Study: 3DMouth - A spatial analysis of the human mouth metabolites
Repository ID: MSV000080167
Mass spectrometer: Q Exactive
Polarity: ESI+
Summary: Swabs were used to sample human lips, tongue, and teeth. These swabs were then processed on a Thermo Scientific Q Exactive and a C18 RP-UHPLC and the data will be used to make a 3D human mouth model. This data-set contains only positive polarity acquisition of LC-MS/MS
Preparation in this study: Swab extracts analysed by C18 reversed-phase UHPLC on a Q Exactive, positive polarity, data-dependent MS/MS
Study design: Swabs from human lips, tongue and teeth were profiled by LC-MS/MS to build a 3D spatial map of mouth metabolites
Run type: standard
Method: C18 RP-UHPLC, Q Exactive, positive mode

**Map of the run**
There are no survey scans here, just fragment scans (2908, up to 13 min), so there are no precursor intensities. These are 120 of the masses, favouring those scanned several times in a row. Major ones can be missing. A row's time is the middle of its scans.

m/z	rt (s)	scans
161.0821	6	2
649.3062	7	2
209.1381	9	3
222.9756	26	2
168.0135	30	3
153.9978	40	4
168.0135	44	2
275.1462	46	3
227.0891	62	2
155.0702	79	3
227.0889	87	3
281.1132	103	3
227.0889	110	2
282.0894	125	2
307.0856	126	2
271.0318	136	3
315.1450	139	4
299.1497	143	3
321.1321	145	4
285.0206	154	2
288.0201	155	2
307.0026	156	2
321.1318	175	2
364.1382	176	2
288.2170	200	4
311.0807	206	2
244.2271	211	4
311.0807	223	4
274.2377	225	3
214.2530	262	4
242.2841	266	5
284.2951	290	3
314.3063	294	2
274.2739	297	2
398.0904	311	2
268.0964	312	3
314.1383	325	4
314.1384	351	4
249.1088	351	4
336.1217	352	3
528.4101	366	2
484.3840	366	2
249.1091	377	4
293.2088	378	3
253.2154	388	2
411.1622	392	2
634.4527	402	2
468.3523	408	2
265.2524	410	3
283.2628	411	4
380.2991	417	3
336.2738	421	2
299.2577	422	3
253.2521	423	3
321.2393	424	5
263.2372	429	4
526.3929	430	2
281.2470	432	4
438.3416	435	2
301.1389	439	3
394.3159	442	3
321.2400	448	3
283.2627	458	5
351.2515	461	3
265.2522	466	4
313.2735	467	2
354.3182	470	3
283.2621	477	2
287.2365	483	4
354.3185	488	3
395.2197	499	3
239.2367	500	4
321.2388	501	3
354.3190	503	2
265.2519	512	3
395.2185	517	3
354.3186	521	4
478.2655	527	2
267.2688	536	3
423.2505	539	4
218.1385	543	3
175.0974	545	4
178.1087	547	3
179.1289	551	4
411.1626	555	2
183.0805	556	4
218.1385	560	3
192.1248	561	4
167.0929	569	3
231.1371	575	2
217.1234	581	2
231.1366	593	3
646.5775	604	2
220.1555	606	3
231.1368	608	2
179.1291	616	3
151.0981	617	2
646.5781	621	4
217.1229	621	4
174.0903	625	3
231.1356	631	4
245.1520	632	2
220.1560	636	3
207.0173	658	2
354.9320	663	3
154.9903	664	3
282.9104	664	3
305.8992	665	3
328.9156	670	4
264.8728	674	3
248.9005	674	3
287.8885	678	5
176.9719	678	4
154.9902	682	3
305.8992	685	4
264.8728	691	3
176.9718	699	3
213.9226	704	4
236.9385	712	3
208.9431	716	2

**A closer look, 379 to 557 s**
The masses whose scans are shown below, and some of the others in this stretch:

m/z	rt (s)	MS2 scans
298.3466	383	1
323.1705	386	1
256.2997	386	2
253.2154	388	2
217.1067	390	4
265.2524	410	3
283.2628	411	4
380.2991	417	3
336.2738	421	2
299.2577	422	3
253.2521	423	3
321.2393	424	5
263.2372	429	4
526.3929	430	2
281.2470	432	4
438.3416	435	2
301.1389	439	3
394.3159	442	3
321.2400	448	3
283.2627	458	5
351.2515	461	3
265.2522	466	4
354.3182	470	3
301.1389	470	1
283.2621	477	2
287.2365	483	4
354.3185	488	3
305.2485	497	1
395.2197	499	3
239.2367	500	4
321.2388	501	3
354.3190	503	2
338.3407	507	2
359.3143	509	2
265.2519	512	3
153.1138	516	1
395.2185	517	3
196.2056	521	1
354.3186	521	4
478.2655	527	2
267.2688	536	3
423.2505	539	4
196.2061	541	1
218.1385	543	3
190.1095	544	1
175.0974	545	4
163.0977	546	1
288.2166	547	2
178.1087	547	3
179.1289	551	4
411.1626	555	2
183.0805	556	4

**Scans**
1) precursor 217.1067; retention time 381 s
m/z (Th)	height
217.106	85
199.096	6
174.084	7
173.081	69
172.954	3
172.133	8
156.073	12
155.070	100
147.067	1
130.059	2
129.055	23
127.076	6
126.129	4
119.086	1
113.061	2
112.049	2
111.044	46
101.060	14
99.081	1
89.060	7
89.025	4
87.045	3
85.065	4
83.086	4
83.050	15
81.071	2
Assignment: The ion is C10H17O5+. Confidence 0.99.
Fragment ions:
83.050 = C5H7O+ loss of C5H10O4
83.086 = C6H11+ loss of C4H6O5
85.065 = C5H9O+ loss of C5H8O4
89.060 = C4H9O2+ loss of C6H8O3
101.060 = C5H9O2+ loss of C5H8O3
111.044 = C6H7O2+ loss of C4H10O3
127.076 = C7H11O2+ loss of C3H6O3
129.055 = C6H9O3+ loss of C4H8O2
155.070 = C8H11O3+ loss of C2H6O2
173.081 = C8H13O4+ loss of C2H4O
199.096 = C10H15O4+ loss of H2O
217.106 = C10H17O5+ (precursor)

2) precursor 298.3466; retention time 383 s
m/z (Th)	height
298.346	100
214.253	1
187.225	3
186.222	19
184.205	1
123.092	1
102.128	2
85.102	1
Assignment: The ion is C20H44N+. Confidence 0.97. Likely class: Organonitrogen compounds.
Fragment ions:
102.128 = C6H16N+ loss of C14H28
186.222 = C12H28N+ loss of C8H16
298.346 = C20H44N+ (precursor)

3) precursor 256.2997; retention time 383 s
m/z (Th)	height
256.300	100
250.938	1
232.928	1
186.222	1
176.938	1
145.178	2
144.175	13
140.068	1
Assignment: The ion is C17H38N+. Confidence 1.00. Likely class: Organonitrogen compounds.
Fragment ions:
144.175 = C9H22N+ loss of C8H16
186.222 = C12H28N+ loss of C5H10
256.300 = C17H38N+ (precursor)

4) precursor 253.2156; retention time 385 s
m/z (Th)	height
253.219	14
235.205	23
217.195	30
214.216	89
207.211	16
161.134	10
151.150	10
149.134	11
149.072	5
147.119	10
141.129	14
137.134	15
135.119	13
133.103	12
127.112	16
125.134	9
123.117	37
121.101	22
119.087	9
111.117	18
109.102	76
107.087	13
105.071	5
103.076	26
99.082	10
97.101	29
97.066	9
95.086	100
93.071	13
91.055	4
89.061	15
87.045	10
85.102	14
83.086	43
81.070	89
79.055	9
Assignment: The ion is C16H29O2+. Confidence 1.00. Likely class: Fatty Acyls.
Fragment ions:
79.055 = C6H7+ loss of C10H22O2
81.070 = C6H9+ loss of C10H20O2
83.086 = C6H11+ loss of C10H18O2
85.102 = C6H13+ loss of C10H16O2
87.045 = C4H7O2+ loss of C12H22
91.055 = C7H7+
93.071 = C7H9+ loss of C9H20O2
95.086 = C7H11+ loss of C9H18O2
97.066 = C6H9O+ loss of C10H20O
97.101 = C7H13+ loss of C9H16O2
99.082 = C6H11O+ loss of C10H18O
103.076 = C5H11O2+ loss of C11H18
105.071 = C8H9+
107.087 = C8H11+ loss of C8H18O2
109.102 = C8H13+ loss of C8H16O2
111.117 = C8H15+ loss of C8H14O2
119.087 = C9H11+
121.101 = C9H13+ loss of C7H16O2
123.117 = C9H15+ loss of C7H14O2
125.134 = C9H17+ loss of C7H12O2
127.112 = C8H15O+ loss of C8H14O
133.103 = C10H13+
135.119 = C10H15+ loss of C6H14O2
137.134 = C10H17+ loss of C6H12O2
141.129 = C9H17O+ loss of C7H12O
149.134 = C11H17+ loss of C5H12O2
151.150 = C11H19+ loss of C5H10O2
207.211 = C15H27+ loss of CH2O2
217.195 = C16H25+ loss of 2 H2O
235.205 = C16H27O+ loss of H2O
253.219 = C16H29O2+ (precursor)

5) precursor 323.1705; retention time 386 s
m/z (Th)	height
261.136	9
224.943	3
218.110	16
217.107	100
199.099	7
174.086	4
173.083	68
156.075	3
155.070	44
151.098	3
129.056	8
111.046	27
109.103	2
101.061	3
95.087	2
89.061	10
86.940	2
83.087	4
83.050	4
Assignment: The ion is C14H27O8+. Confidence 0.98. Likely class: Fatty Acyls.
Fragment ions:
83.050 = C5H7O+
83.087 = C6H11+
89.061 = C4H9O2+
111.046 = C6H7O2+
129.056 = C6H9O3+ loss of C8H18O5
155.070 = C8H11O3+
173.083 = C8H13O4+ loss of C6H14O4
217.107 = C10H17O5+ loss of C4H10O3
261.136 = C12H21O6+ loss of C2H6O2

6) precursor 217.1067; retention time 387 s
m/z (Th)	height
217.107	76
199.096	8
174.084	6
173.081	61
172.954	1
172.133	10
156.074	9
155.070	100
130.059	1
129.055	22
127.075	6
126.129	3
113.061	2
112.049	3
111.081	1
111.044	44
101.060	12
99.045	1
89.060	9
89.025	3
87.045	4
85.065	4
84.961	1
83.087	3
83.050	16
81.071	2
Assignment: The ion is C10H17O5+. May be an in-source fragment. Confidence 0.99.
Fragment ions:
83.050 = C5H7O+ loss of C5H10O4
85.065 = C5H9O+ loss of C5H8O4
89.060 = C4H9O2+ loss of C6H8O3
101.060 = C5H9O2+ loss of C5H8O3
111.044 = C6H7O2+ loss of C4H10O3
127.075 = C7H11O2+ loss of C3H6O3
129.055 = C6H9O3+ loss of C4H8O2
155.070 = C8H11O3+ loss of C2H6O2
173.081 = C8H13O4+ loss of C2H4O
199.096 = C10H15O4+ loss of H2O
217.107 = C10H17O5+ (precursor)

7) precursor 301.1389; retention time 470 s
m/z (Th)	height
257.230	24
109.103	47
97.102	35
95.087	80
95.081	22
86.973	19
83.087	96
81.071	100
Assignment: Fragments with one fitting formula: 109.103 C8H13+, 97.102 C7H13+, 95.087 C7H11+, 83.087 C6H11+, 81.071 C6H9+. Ranked ion formulas (unconfirmed): C13H21N2O6+ 0.26.

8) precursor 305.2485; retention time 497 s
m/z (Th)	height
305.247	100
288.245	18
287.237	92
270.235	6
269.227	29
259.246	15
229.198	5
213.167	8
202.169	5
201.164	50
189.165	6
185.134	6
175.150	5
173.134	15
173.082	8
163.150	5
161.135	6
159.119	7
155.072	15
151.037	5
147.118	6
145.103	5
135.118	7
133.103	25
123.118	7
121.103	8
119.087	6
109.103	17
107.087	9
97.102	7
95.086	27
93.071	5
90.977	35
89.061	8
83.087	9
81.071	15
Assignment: Tentative composition C20H33O2+. This scan alone may not settle the call. Confidence 0.89.
Fragment ions:
81.071 = C6H9+
83.087 = C6H11+
93.071 = C7H9+
95.086 = C7H11+
97.102 = C7H13+
107.087 = C8H11+ loss of C12H22O2
109.103 = C8H13+ loss of C12H20O2
119.087 = C9H11+ loss of C11H22O2
121.103 = C9H13+ loss of C11H20O2
123.118 = C9H15+ loss of C11H18O2
133.103 = C10H13+ loss of C10H20O2
135.118 = C10H15+ loss of C10H18O2
145.103 = C11H13+ loss of C9H20O2
147.118 = C11H15+ loss of C9H18O2
159.119 = C12H15+ loss of C8H18O2
161.135 = C12H17+ loss of C8H16O2
163.150 = C12H19+ loss of C8H14O2
173.134 = C13H17+ loss of C7H16O2
175.150 = C13H19+ loss of C7H14O2
189.165 = C14H21+ loss of C6H12O2
201.164 = C15H21+ loss of C5H12O2
229.198 = C17H25+ loss of C3H8O2
259.246 = C19H31+ loss of CH2O2
269.227 = C20H29+ loss of 2 H2O
287.237 = C20H31O+ loss of H2O
305.247 = C20H33O2+ (precursor)

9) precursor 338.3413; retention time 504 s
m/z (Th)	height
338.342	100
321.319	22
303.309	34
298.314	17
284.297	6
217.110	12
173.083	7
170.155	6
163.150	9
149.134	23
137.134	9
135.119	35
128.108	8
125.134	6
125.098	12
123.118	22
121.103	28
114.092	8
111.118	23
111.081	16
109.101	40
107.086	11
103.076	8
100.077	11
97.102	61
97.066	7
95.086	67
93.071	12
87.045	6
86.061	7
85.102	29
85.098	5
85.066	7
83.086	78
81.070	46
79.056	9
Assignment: The ion is C22H44NO+. Confidence 1.00. Likely class: Fatty Acyls.
Fragment ions:
79.056 = C6H7+
81.070 = C6H9+
83.086 = C6H11+
85.066 = C5H9O+
85.102 = C6H13+
86.061 = C4H8NO+
93.071 = C7H9+
95.086 = C7H11+
97.066 = C6H9O+
97.102 = C7H13+
100.077 = C5H10NO+
107.086 = C8H11+
109.101 = C8H13+
111.081 = C7H11O+
111.118 = C8H15+
114.092 = C6H12NO+
121.103 = C9H13+
123.118 = C9H15+
125.098 = C8H13O+
125.134 = C9H17+
128.108 = C7H14NO+
135.119 = C10H15+
137.134 = C10H17+
149.134 = C11H17+
163.150 = C12H19+
170.155 = C10H20NO+ loss of C12H24
284.297 = C18H38NO+ loss of C4H6
298.314 = C19H40NO+ loss of C3H4
303.309 = C22H39+ loss of H2O + NH3
321.319 = C22H41O+ loss of NH3
338.342 = C22H44NO+ (precursor)

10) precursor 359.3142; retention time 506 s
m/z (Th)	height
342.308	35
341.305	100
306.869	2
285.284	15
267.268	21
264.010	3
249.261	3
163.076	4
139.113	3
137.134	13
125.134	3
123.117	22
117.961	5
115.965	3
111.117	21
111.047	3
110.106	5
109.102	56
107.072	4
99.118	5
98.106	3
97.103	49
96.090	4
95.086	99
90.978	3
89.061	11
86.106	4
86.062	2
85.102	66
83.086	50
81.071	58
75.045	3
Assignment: Level 3: C21H42O4 | [M+H]+ | MG 18:0 or isomer. (monoacylglycerol).
Fragment ions:
75.045 = C3H7O2+
81.071 = C6H9+
83.086 = C6H11+
85.102 = C6H13+
95.086 = C7H11+
97.103 = C7H13+
99.118 = C7H15+
109.102 = C8H13+
111.117 = C8H15+
123.117 = C9H15+
125.134 = C9H17+
137.134 = C10H17+
249.261 = C18H33+
267.268 = C18H35O+ loss of C3H8O3
341.305 = C21H41O3+ loss of H2O

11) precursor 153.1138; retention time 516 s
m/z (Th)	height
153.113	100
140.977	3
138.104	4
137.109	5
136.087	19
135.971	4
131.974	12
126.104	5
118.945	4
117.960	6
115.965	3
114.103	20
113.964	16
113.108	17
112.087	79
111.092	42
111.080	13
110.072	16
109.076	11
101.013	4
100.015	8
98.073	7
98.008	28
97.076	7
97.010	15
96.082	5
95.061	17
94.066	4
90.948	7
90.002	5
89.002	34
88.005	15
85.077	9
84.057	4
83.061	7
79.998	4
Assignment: The ion is C7H13N4+. Confidence 0.99.
Fragment ions:
83.061 = C4H7N2+ loss of C3H6N2
84.057 = C3H6N3+ loss of C4H7N
85.077 = C4H9N2+ loss of C3H4N2
94.066 = C6H8N+ loss of CH5N3
95.061 = C5H7N2+ loss of C2H6N2
96.082 = C6H10N+ loss of CH3N3
97.076 = C5H9N2+ loss of C2H4N2
98.073 = C4H8N3+ loss of C3H5N
109.076 = C6H9N2+ loss of CH4N2
110.072 = C5H8N3+ loss of C2H5N
111.092 = C6H11N2+ loss of CH2N2
112.087 = C5H10N3+ loss of C2H3N
113.108 = C6H13N2+ loss of CN2
114.103 = C5H12N3+ loss of C2HN
126.104 = C6H12N3+ loss of HCN
136.087 = C7H10N3+ loss of NH3
153.113 = C7H13N4+ (precursor)

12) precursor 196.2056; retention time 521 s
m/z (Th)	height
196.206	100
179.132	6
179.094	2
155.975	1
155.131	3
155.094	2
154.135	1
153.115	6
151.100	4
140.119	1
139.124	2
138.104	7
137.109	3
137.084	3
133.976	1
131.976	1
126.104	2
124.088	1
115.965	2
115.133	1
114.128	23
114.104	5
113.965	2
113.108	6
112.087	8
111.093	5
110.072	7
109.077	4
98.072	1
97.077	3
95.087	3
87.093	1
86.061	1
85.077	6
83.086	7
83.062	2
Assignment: [M+H]+ of C13H25N; a weak lead is N,N-Dicyclohexylmethylamine, CN(C1CCCCC1)C1CCCCC1 or something close to it.

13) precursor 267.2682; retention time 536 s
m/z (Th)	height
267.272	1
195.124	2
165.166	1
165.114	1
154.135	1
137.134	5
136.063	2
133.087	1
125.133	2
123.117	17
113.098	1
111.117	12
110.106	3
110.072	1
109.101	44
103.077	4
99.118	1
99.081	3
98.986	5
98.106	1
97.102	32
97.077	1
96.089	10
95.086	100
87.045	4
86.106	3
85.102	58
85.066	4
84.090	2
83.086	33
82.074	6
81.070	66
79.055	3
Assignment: The ion is C18H35O+. Confidence 1.00. Likely class: Fatty Acyls.
Structure candidates for C18H36O2 [M+H-H2O]+, most likely first:
stearic acid, CCCCCCCCCCCCCCCCCC(=O)O, p=10%
not listed, p=90%
Fragment ions:
81.070 = C6H9+ loss of C12H26O
83.086 = C6H11+ loss of C12H24O
85.102 = C6H13+ loss of C12H22O
95.086 = C7H11+ loss of C11H24O
97.102 = C7H13+ loss of C11H22O
109.101 = C8H13+ loss of C10H22O
111.117 = C8H15+ loss of C10H20O
123.117 = C9H15+ loss of C9H20O
137.134 = C10H17+ loss of C8H18O
267.272 = C18H35O+ (precursor)

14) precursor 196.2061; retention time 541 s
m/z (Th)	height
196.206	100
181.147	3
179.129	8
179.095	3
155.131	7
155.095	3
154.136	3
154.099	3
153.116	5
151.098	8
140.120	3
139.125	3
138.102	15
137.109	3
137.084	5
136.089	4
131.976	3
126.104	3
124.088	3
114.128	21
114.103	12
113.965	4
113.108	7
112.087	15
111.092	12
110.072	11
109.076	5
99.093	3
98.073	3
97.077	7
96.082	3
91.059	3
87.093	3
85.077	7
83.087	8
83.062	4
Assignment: [M+H]+ of C13H25N; probably N,N-Dicyclohexylmethylamine, CN(C1CCCCC1)C1CCCCC1 or a near isomer.

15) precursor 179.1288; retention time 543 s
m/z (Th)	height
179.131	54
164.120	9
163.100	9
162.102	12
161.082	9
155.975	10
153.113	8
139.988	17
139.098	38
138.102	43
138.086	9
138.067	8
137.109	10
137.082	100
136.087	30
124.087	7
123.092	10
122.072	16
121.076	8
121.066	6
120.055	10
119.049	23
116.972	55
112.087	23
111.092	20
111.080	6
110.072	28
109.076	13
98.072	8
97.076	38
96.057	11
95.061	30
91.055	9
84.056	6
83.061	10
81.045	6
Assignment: The ion is C9H15N4+. Confidence 0.99.
Fragment ions:
81.045 = C4H5N2+ loss of C5H10N2
83.061 = C4H7N2+ loss of C5H8N2
84.056 = C3H6N3+ loss of C6H9N
91.055 = C7H7+ loss of C2H8N4
95.061 = C5H7N2+ loss of C4H8N2
96.057 = C4H6N3+ loss of C5H9N
97.076 = C5H9N2+ loss of C4H6N2
98.072 = C4H8N3+ loss of C5H7N
109.076 = C6H9N2+ loss of C3H6N2
110.072 = C5H8N3+ loss of C4H7N
111.092 = C6H11N2+ loss of C3H4N2
112.087 = C5H10N3+ loss of C4H5N
121.076 = C7H9N2+ loss of C2H6N2
122.072 = C6H8N3+ loss of C3H7N
123.092 = C7H11N2+ loss of C2H4N2
124.087 = C6H10N3+ loss of C3H5N
136.087 = C7H10N3+ loss of C2H5N
137.082 = C6H9N4+ loss of C3H6
137.109 = C8H13N2+ loss of CH2N2
138.102 = C7H12N3+ loss of C2H3N
139.098 = C6H11N4+ loss of C3H4
153.113 = C7H13N4+ loss of C2H2
162.102 = C9H12N3+ loss of NH3
163.100 = C8H11N4+ loss of CH4
179.131 = C9H15N4+ (precursor)

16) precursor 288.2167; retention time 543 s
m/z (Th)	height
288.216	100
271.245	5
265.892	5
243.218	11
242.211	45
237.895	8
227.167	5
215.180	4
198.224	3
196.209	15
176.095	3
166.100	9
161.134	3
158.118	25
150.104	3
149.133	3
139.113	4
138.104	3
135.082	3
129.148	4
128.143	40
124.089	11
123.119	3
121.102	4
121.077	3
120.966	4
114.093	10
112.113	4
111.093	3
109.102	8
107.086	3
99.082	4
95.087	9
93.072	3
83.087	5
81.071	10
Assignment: The ion is C15H30NO4+. Confidence 0.91.
Fragment ions:
81.071 = C6H9+
83.087 = C6H11+
93.072 = C7H9+
95.087 = C7H11+ loss of C8H19NO4
99.082 = C6H11O+ loss of C9H19NO3
107.086 = C8H11+
109.102 = C8H13+ loss of C7H17NO4
112.113 = C7H14N+ loss of C8H16O4
114.093 = C6H12NO+ loss of C9H18O3
121.102 = C9H13+
123.119 = C9H15+ loss of C6H15NO4
128.143 = C8H18N+ loss of C7H12O4
135.082 = C9H11O+
139.113 = C9H15O+ loss of C6H15NO3
149.133 = C11H17+
158.118 = C8H16NO2+ loss of C7H14O2
161.134 = C12H17+
198.224 = C13H28N+ loss of C2H2O4
227.167 = C13H23O3+ loss of C2H7NO
242.211 = C14H28NO2+ loss of CH2O2
288.216 = C15H30NO4+ (precursor)

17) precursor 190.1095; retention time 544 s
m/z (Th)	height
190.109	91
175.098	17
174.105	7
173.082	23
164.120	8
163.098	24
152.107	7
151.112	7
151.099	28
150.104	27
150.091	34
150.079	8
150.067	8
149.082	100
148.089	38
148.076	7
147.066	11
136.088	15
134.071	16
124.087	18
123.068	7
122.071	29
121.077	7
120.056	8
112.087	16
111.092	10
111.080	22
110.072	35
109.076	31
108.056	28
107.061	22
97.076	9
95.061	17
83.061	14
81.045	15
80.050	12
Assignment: The ion is C9H12N5+. Confidence 0.97.
Fragment ions:
80.050 = C5H6N+ loss of C4H6N4
81.045 = C4H5N2+ loss of C5H7N3
83.061 = C4H7N2+ loss of C5H5N3
95.061 = C5H7N2+ loss of C4H5N3
97.076 = C5H9N2+ loss of C4H3N3
107.061 = C6H7N2+ loss of C3H5N3
108.056 = C5H6N3+ loss of C4H6N2
109.076 = C6H9N2+ loss of C3H3N3
110.072 = C5H8N3+ loss of C4H4N2
112.087 = C5H10N3+ loss of C4H2N2
120.056 = C6H6N3+ loss of C3H6N2
121.077 = C7H9N2+ loss of C2H3N3
122.071 = C6H8N3+ loss of C3H4N2
123.068 = C5H7N4+ loss of C4H5N
124.087 = C6H10N3+ loss of C3H2N2
134.071 = C7H8N3+ loss of C2H4N2
136.088 = C7H10N3+ loss of C2H2N2
147.066 = C7H7N4+ loss of C2H5N
148.089 = C8H10N3+ loss of CH2N2
149.082 = C7H9N4+ loss of C2H3N
150.079 = C6H8N5+ loss of C3H4
150.104 = C8H12N3+ loss of CN2
151.099 = C7H11N4+ loss of C2HN
163.098 = C8H11N4+ loss of HCN
173.082 = C9H9N4+ loss of NH3
190.109 = C9H12N5+ (precursor)

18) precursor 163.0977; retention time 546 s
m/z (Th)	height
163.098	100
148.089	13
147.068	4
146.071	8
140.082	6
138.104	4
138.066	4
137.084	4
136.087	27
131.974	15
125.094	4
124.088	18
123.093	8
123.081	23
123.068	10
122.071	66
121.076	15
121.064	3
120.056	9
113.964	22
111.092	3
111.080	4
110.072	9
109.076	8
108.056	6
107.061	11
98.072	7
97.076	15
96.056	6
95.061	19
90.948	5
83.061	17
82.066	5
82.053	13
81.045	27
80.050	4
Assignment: The ion is C8H11N4+. Confidence 0.95.
Fragment ions:
80.050 = C5H6N+ loss of C3H5N3
81.045 = C4H5N2+ loss of C4H6N2
82.066 = C5H8N+ loss of C3H3N3
83.061 = C4H7N2+ loss of C4H4N2
95.061 = C5H7N2+ loss of C3H4N2
96.056 = C4H6N3+ loss of C4H5N
97.076 = C5H9N2+ loss of C3H2N2
98.072 = C4H8N3+ loss of C4H3N
107.061 = C6H7N2+ loss of C2H4N2
108.056 = C5H6N3+ loss of C3H5N
109.076 = C6H9N2+ loss of C2H2N2
110.072 = C5H8N3+ loss of C3H3N
120.056 = C6H6N3+ loss of C2H5N
121.076 = C7H9N2+ loss of CH2N2
122.071 = C6H8N3+ loss of C2H3N
123.068 = C5H7N4+ loss of C3H4
123.093 = C7H11N2+ loss of CN2
124.088 = C6H10N3+ loss of C2HN
136.087 = C7H10N3+ loss of HCN
137.084 = C6H9N4+ loss of C2H2
146.071 = C8H8N3+ loss of NH3
147.068 = C7H7N4+ loss of CH4
163.098 = C8H11N4+ (precursor)

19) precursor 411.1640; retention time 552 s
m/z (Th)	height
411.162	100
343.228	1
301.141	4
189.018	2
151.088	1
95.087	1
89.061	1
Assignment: [M+Na]+ of C18H28O9; a weak lead is 1,4,7,14,17-pentaoxacyclotricosane-8,13,18,23-tetrone, O=C1CCCCC(=O)OCCOC(=O)CCCCC(=O)OCCOCCO1 or something close to it. Another ion of the same compound would help confirm this. Confidence 0.51.
Fragment ions:
89.061 = C4H9O2+
95.087 = C7H11+
301.141 = C16H22NaO4+ loss of C2H6O5
411.162 = C18H28NaO9+ (precursor)

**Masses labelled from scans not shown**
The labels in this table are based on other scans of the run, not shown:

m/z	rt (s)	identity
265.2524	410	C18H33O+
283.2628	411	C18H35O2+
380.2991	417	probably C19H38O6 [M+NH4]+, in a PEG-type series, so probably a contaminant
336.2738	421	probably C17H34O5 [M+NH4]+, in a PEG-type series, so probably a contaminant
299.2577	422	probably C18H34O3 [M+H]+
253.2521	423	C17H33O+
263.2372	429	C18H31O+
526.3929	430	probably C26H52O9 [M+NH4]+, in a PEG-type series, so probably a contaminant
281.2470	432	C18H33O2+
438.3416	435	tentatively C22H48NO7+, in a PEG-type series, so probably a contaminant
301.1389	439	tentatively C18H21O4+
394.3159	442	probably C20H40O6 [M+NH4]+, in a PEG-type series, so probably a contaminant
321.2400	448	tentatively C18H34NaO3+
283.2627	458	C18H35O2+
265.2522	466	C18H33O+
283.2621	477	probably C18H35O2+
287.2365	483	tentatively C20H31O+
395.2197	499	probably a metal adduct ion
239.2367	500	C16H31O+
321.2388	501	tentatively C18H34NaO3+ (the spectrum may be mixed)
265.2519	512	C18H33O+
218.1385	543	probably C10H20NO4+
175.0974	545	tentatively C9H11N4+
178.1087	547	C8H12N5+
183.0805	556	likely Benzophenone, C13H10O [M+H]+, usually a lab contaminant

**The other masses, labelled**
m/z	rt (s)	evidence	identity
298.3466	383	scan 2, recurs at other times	C20H44N+ (perhaps background, or a peak's tail)
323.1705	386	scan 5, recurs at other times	C14H27O8+ (perhaps background, or a peak's tail)
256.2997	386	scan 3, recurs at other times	C17H38N+ (perhaps background, or a peak's tail)
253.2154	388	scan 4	C16H29O2+
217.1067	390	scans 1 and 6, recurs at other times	C10H17O5+ (perhaps background, or a peak's tail)
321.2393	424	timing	probably [M+Na]+ of the molecule that gives 299.2577 (C18H34O3)
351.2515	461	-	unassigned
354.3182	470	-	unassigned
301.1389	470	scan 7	unassigned
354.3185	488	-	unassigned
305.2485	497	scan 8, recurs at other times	tentatively C20H33O2+ (perhaps background, or a peak's tail)
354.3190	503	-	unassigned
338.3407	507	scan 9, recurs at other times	C22H44NO+ (perhaps background, or a peak's tail)
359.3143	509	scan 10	tentatively MG 18:0 or an isomer, C21H42O4 [M+H]+
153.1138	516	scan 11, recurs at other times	C7H13N4+ (perhaps background, or a peak's tail)
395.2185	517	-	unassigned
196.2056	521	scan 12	tentatively N,N-Dicyclohexylmethylamine or an isomer, C13H25N [M+H]+, usually a lab contaminant
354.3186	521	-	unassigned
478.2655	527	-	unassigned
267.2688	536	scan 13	C18H35O+
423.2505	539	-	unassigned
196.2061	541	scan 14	likely N,N-Dicyclohexylmethylamine or an isomer, C13H25N [M+H]+, usually a lab contaminant
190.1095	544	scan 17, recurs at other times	C9H12N5+ (perhaps background, or a peak's tail)
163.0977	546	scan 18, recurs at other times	C8H11N4+ (perhaps background, or a peak's tail)
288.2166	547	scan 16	C15H30NO4+
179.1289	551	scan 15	C9H15N4+
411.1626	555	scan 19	tentatively 1,4,7,14,17-pentaoxacyclotricosane-8,13,18,23-tetrone or an isomer, C18H28O9 [M+Na]+, usually a lab contaminant

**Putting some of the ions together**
- At 422 s, 2 masses probably come from one molecule, C18H34O3: 299.2577 [M+H]+ and 321.2393 [M+Na]+.